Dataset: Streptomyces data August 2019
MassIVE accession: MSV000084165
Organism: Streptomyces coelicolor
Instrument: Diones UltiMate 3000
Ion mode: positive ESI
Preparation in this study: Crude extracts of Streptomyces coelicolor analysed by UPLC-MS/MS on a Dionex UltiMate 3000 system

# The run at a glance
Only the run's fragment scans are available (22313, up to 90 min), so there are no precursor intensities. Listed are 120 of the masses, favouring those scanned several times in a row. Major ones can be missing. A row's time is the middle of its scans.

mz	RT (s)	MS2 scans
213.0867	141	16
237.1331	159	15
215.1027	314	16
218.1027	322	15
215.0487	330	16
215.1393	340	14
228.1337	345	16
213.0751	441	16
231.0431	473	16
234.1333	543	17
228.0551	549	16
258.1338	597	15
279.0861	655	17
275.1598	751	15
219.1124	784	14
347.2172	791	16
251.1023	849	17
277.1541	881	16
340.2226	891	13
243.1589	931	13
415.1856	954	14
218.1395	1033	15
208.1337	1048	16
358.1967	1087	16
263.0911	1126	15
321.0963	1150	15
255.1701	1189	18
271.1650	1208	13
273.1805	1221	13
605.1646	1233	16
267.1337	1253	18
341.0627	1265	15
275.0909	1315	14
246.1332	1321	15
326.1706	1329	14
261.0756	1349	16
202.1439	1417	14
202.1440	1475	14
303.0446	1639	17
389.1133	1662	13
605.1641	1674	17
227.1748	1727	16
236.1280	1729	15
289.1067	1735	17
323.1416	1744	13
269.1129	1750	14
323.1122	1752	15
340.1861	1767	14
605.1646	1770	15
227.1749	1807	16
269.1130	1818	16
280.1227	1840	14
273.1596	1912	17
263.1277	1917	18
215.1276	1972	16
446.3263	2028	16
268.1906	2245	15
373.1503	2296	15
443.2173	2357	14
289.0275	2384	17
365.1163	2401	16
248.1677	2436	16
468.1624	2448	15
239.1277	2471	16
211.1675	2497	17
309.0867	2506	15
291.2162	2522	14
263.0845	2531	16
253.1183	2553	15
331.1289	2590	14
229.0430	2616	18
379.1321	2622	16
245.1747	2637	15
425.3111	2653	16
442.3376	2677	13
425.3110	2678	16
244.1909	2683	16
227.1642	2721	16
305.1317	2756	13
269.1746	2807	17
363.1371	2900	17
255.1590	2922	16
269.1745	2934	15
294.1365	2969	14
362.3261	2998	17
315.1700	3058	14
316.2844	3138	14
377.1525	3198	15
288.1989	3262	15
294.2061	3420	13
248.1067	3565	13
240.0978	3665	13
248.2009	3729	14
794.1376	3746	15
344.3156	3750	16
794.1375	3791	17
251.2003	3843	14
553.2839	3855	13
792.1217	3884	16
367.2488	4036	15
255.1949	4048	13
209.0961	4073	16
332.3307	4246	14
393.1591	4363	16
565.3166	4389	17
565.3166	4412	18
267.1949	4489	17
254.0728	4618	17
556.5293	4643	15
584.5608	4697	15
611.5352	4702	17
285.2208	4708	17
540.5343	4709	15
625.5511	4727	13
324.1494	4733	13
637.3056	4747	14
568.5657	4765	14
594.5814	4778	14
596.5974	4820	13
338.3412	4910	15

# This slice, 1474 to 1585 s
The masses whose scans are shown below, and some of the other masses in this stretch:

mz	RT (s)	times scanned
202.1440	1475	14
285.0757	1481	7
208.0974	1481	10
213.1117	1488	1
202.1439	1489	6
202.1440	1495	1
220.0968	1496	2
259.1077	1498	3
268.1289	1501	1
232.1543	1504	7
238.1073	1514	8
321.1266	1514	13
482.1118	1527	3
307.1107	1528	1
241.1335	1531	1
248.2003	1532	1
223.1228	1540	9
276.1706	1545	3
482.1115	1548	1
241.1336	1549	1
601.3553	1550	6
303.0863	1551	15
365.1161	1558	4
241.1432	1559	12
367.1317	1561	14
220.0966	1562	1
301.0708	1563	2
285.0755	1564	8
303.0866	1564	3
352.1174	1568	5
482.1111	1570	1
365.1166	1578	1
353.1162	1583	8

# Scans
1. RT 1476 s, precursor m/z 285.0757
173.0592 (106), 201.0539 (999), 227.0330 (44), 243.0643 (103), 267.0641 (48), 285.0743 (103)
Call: Ion C16H13O5+, likely [M+H]+ of C16H12O5; structure open. Confidence 0.97.
Candidates for C16H12O5 [M+H]+, with the chance of each: 0.36 5-[(4-hydroxy-6-oxopyran-2-yl)methyl]-2-methylchromen-4-one, Cc1cc(=O)c2c(Cc3cc(O)cc(=O)o3)cccc2o1; 0.12 Dehydromutactin, Cc1cc(O)c2c(O)cccc2c1-c1cc(O)cc(=O)o1; 0.52 something else

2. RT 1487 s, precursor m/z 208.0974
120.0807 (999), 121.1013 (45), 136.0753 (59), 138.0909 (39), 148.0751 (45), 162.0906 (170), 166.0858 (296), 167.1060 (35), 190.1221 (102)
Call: Neutral losses: C2H2O to 166.0858, CH2O2 to 162.0906. [M+H]+ of C11H13NO3; probably N-acetylphenylalanine, CC(=O)NC(Cc1ccccc1)C(=O)O or a near isomer. Confidence 0.74. Class: Carboxylic acids and derivatives.
Candidates for C11H13NO3 [M+H]+, with the chance of each: 0.46 N-acetylphenylalanine, CC(=O)NC(Cc1ccccc1)C(=O)O; 0.54 something else

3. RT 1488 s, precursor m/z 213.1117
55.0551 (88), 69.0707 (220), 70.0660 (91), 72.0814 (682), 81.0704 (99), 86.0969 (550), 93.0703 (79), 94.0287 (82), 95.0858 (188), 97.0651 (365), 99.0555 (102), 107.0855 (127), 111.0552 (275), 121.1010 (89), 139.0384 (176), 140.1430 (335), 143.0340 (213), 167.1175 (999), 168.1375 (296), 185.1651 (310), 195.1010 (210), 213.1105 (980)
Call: Neutral losses: H2O to 195.1010. Fragments with one fitting formula: 107.0855 C8H11+, 97.0651 C6H9O+, 95.0858 C7H11+, 72.0814 C4H10N+, 69.0707 C5H9+.

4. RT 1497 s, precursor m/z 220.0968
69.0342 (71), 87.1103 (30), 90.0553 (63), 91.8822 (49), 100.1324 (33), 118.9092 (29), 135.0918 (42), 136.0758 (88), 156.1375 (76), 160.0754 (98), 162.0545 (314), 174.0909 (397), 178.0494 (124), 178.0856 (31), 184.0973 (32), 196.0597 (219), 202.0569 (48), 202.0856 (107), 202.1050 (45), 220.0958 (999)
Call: Neutral losses: H2O to 202.0856, C3H6 to 178.0494, CH2O2 to 174.0909, C2H4O2 to 160.0754. Ion formula probably C12H14NO3+. This ion alone may not settle the call. Confidence 0.72.

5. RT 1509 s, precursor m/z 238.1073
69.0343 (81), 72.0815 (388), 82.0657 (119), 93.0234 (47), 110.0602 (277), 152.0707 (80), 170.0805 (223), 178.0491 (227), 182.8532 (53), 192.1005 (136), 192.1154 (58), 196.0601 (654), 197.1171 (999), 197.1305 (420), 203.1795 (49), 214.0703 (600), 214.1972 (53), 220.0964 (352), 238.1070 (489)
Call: Neutral losses: H2O to 220.0964, C3H6 to 196.0601, CH2O2 to 192.1005. Ion C12H16NO4+, likely [M+H]+ of C12H15NO4; structure open. Confidence 0.89.

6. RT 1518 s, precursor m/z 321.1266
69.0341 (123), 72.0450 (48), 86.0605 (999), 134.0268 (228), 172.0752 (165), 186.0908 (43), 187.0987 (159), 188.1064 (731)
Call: Ion formula probably C16H21N2O3S+. Confidence 0.80.

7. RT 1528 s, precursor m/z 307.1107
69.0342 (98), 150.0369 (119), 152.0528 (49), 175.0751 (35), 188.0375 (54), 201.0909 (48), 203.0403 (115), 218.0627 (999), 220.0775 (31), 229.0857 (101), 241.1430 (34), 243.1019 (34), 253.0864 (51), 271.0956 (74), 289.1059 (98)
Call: Ion formula probably C15H19N2O3S+. Confidence 0.68.

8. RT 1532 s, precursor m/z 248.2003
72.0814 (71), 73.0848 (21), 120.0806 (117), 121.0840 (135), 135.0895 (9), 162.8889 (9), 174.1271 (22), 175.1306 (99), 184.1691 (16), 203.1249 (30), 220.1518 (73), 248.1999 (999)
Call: Fragments with one fitting formula: 174.1271 C12H16N+, 120.0806 C8H10N+, 72.0814 C4H10N+. Possible markers: 120.0806 (phenylalanine immonium).

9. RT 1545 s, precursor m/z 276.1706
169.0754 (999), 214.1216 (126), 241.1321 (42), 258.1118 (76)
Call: Candidate ion formulas, none certain: C15H22N3O2+ 0.32.

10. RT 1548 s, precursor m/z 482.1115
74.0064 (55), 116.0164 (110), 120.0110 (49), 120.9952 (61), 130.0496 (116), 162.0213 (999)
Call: Fragments with one fitting formula: 130.0496 C5H8NO3+. Candidate ion formulas, none certain: C21H24NO10S+ 0.32.

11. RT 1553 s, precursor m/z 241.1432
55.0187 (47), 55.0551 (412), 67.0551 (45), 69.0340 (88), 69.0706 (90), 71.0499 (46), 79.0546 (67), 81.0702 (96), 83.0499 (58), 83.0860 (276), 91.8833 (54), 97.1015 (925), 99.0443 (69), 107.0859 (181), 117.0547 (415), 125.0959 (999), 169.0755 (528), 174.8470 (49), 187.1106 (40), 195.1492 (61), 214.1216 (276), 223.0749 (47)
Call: Ion formula probably C13H21O4+. Confidence 0.84.

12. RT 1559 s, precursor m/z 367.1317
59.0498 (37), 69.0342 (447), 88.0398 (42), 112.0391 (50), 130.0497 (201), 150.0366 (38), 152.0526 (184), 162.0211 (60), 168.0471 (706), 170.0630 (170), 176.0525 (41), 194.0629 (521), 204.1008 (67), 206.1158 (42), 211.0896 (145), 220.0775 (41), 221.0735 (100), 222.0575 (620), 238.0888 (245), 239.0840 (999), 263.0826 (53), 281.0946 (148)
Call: Ion C17H23N2O5S+, likely [M+H]+ of C17H22N2O5S; structure open. Confidence 0.93. Class: Carboxylic acids and derivatives.

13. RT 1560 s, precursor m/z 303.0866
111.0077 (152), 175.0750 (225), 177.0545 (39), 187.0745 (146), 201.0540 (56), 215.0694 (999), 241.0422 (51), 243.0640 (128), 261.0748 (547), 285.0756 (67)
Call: Ion C16H15O6+, likely [M+H]+ of C16H14O6; structure open. Confidence 0.97.
Candidates for C16H14O6 [M+H]+, with the chance of each: 0.26 CC1(O)CC(=O)c2c(Cc3cc(O)cc(=O)o3)cccc2O1; 0.11 Mutactin, Cc1cc(O)c2c(c1-c1cc(=O)cc(O)o1)CC(O)CC2=O; 0.11 CC1(O)CC(=O)c2c(O)cccc2C1c1cc(O)cc(=O)o1; 0.52 something else

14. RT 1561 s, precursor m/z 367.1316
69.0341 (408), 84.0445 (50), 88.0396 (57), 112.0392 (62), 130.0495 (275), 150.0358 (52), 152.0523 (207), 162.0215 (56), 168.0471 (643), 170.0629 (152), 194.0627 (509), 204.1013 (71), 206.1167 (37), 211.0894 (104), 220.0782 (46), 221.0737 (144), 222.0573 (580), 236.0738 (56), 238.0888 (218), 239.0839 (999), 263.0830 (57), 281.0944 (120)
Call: Ion C17H23N2O5S+, likely [M+H]+ of C17H22N2O5S; structure open. Confidence 0.93. Class: Carboxylic acids and derivatives.

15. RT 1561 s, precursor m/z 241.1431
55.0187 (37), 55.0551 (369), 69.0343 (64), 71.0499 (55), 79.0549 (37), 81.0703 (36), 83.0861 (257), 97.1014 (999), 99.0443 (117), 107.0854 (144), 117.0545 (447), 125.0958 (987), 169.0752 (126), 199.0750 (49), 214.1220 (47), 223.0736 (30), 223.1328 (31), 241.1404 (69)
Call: Ion formula probably C13H21O4+. Confidence 0.84.

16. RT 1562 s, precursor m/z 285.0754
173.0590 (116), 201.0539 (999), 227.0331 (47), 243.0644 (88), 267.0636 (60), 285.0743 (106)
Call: Ion C16H13O5+, likely [M+H]+ of C16H12O5; structure open. Confidence 0.97.
Candidates for C16H12O5 [M+H]+, with the chance of each: 0.36 5-[(4-hydroxy-6-oxopyran-2-yl)methyl]-2-methylchromen-4-one, Cc1cc(=O)c2c(Cc3cc(O)cc(=O)o3)cccc2o1; 0.12 Dehydromutactin, Cc1cc(O)c2c(O)cccc2c1-c1cc(O)cc(=O)o1; 0.52 something else

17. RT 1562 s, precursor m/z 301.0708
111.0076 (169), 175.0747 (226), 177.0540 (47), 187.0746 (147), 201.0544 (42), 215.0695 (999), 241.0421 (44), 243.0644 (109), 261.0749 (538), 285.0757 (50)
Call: Composition C16H13O6+; not identified further. Confidence 0.99.

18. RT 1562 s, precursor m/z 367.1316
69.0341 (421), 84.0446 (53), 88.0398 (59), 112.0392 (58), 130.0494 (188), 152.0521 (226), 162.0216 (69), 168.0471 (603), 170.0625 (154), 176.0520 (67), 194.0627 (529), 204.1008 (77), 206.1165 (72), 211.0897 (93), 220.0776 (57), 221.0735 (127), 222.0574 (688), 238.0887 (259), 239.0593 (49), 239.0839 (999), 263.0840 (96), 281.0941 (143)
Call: Ion C17H23N2O5S+, likely [M+H]+ of C17H22N2O5S; structure open. Confidence 0.93. Class: Carboxylic acids and derivatives.

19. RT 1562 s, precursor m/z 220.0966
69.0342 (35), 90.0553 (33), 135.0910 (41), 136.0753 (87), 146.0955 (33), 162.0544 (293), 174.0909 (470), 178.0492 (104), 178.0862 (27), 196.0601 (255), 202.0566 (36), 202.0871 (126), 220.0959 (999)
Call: Composition C12H14NO3+; not identified further. Confidence 1.00.

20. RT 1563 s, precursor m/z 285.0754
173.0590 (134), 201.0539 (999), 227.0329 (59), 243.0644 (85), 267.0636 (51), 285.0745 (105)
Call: Ion C16H13O5+, likely [M+H]+ of C16H12O5; structure open. Confidence 0.97.
Candidates for C16H12O5 [M+H]+, with the chance of each: 0.36 5-[(4-hydroxy-6-oxopyran-2-yl)methyl]-2-methylchromen-4-one, Cc1cc(=O)c2c(Cc3cc(O)cc(=O)o3)cccc2o1; 0.12 Dehydromutactin, Cc1cc(O)c2c(O)cccc2c1-c1cc(O)cc(=O)o1; 0.52 something else

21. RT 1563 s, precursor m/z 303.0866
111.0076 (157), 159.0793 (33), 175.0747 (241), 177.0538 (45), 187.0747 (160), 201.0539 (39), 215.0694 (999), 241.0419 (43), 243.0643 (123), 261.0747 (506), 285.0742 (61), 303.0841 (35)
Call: Ion C16H15O6+, likely [M+H]+ of C16H14O6; structure open. Confidence 0.97.
Candidates for C16H14O6 [M+H]+, with the chance of each: 0.26 CC1(O)CC(=O)c2c(Cc3cc(O)cc(=O)o3)cccc2O1; 0.11 Mutactin, Cc1cc(O)c2c(c1-c1cc(=O)cc(O)o1)CC(O)CC2=O; 0.11 CC1(O)CC(=O)c2c(O)cccc2C1c1cc(O)cc(=O)o1; 0.52 something else

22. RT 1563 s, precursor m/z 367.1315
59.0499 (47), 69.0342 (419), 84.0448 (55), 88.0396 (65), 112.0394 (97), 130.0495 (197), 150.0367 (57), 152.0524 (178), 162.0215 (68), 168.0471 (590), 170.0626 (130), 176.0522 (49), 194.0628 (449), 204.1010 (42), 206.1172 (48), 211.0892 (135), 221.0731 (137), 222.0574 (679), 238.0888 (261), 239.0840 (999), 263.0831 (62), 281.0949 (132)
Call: Ion C17H23N2O5S+, likely [M+H]+ of C17H22N2O5S; structure open. Confidence 0.93. Class: Carboxylic acids and derivatives.

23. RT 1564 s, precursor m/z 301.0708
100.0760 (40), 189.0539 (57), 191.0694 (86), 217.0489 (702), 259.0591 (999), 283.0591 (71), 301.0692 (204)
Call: Composition C16H13O6+; not identified further. Confidence 1.00.

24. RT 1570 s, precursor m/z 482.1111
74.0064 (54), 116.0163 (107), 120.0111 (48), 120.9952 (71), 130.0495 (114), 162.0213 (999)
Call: Fragments with one fitting formula: 130.0495 C5H8NO3+. Candidate ion formulas, none certain: C21H24NO10S+ 0.42.

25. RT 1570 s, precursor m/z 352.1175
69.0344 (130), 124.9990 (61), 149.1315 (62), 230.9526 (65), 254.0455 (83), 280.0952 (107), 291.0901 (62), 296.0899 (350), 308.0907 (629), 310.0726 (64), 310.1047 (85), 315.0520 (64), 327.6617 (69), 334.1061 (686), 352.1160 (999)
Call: Neutral losses: H2O to 334.1061, C2H2O to 310.1047. Ion C20H18NO5+, likely [M+H]+ of C20H17NO5; structure open. Confidence 0.72.

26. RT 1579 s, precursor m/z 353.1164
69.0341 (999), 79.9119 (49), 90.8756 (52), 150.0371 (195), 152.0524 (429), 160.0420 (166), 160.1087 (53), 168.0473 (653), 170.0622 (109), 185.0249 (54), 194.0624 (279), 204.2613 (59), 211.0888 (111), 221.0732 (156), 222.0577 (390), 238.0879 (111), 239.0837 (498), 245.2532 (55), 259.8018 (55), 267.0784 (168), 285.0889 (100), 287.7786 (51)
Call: Neutral losses: C5H8O4 to 221.0732, C8H13NO5 to 150.0371. Ion C16H21N2O5S+, likely [M+H]+ of C16H20N2O5S; structure open. Confidence 0.76.

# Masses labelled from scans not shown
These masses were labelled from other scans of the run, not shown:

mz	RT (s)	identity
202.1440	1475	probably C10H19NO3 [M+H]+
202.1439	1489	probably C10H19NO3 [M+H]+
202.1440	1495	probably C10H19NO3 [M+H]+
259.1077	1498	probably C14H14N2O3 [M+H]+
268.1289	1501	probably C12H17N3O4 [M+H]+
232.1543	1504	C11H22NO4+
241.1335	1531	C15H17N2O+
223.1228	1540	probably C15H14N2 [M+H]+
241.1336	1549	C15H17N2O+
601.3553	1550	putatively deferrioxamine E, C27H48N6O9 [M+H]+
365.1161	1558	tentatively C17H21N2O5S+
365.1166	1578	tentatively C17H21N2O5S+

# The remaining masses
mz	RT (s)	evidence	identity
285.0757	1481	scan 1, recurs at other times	probably C16H12O5 [M+H]+ (perhaps background, or a peak's tail)
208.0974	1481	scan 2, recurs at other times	likely N-acetylphenylalanine or an isomer, C11H13NO3 [M+H]+ (perhaps background, or a peak's tail)
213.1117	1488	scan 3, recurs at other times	unassigned (perhaps background, or a peak's tail)
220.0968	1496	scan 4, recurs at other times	tentatively C12H14NO3+ (perhaps background, or a peak's tail)
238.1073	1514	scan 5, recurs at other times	probably C12H15NO4 [M+H]+ (perhaps background, or a peak's tail)
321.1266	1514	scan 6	tentatively C16H21N2O3S+
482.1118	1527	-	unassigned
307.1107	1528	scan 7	tentatively C15H19N2O3S+
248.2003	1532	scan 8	unassigned
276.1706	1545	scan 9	unassigned
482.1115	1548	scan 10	unassigned
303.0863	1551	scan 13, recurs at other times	probably C16H14O6 [M+H]+ (perhaps background, or a peak's tail)
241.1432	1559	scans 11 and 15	tentatively C13H21O4+
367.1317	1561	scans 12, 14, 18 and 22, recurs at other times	probably C17H22N2O5S [M+H]+ (perhaps background, or a peak's tail)
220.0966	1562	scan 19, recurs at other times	C12H14NO3+ (perhaps background, or a peak's tail)
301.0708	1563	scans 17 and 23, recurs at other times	C16H13O6+ (perhaps background, or a peak's tail)
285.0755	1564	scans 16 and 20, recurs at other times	probably C16H12O5 [M+H]+ (perhaps background, or a peak's tail)
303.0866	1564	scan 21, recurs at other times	probably C16H14O6 [M+H]+ (perhaps background, or a peak's tail)
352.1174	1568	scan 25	probably C20H17NO5 [M+H]+
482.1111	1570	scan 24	unassigned
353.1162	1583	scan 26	probably C16H20N2O5S [M+H]+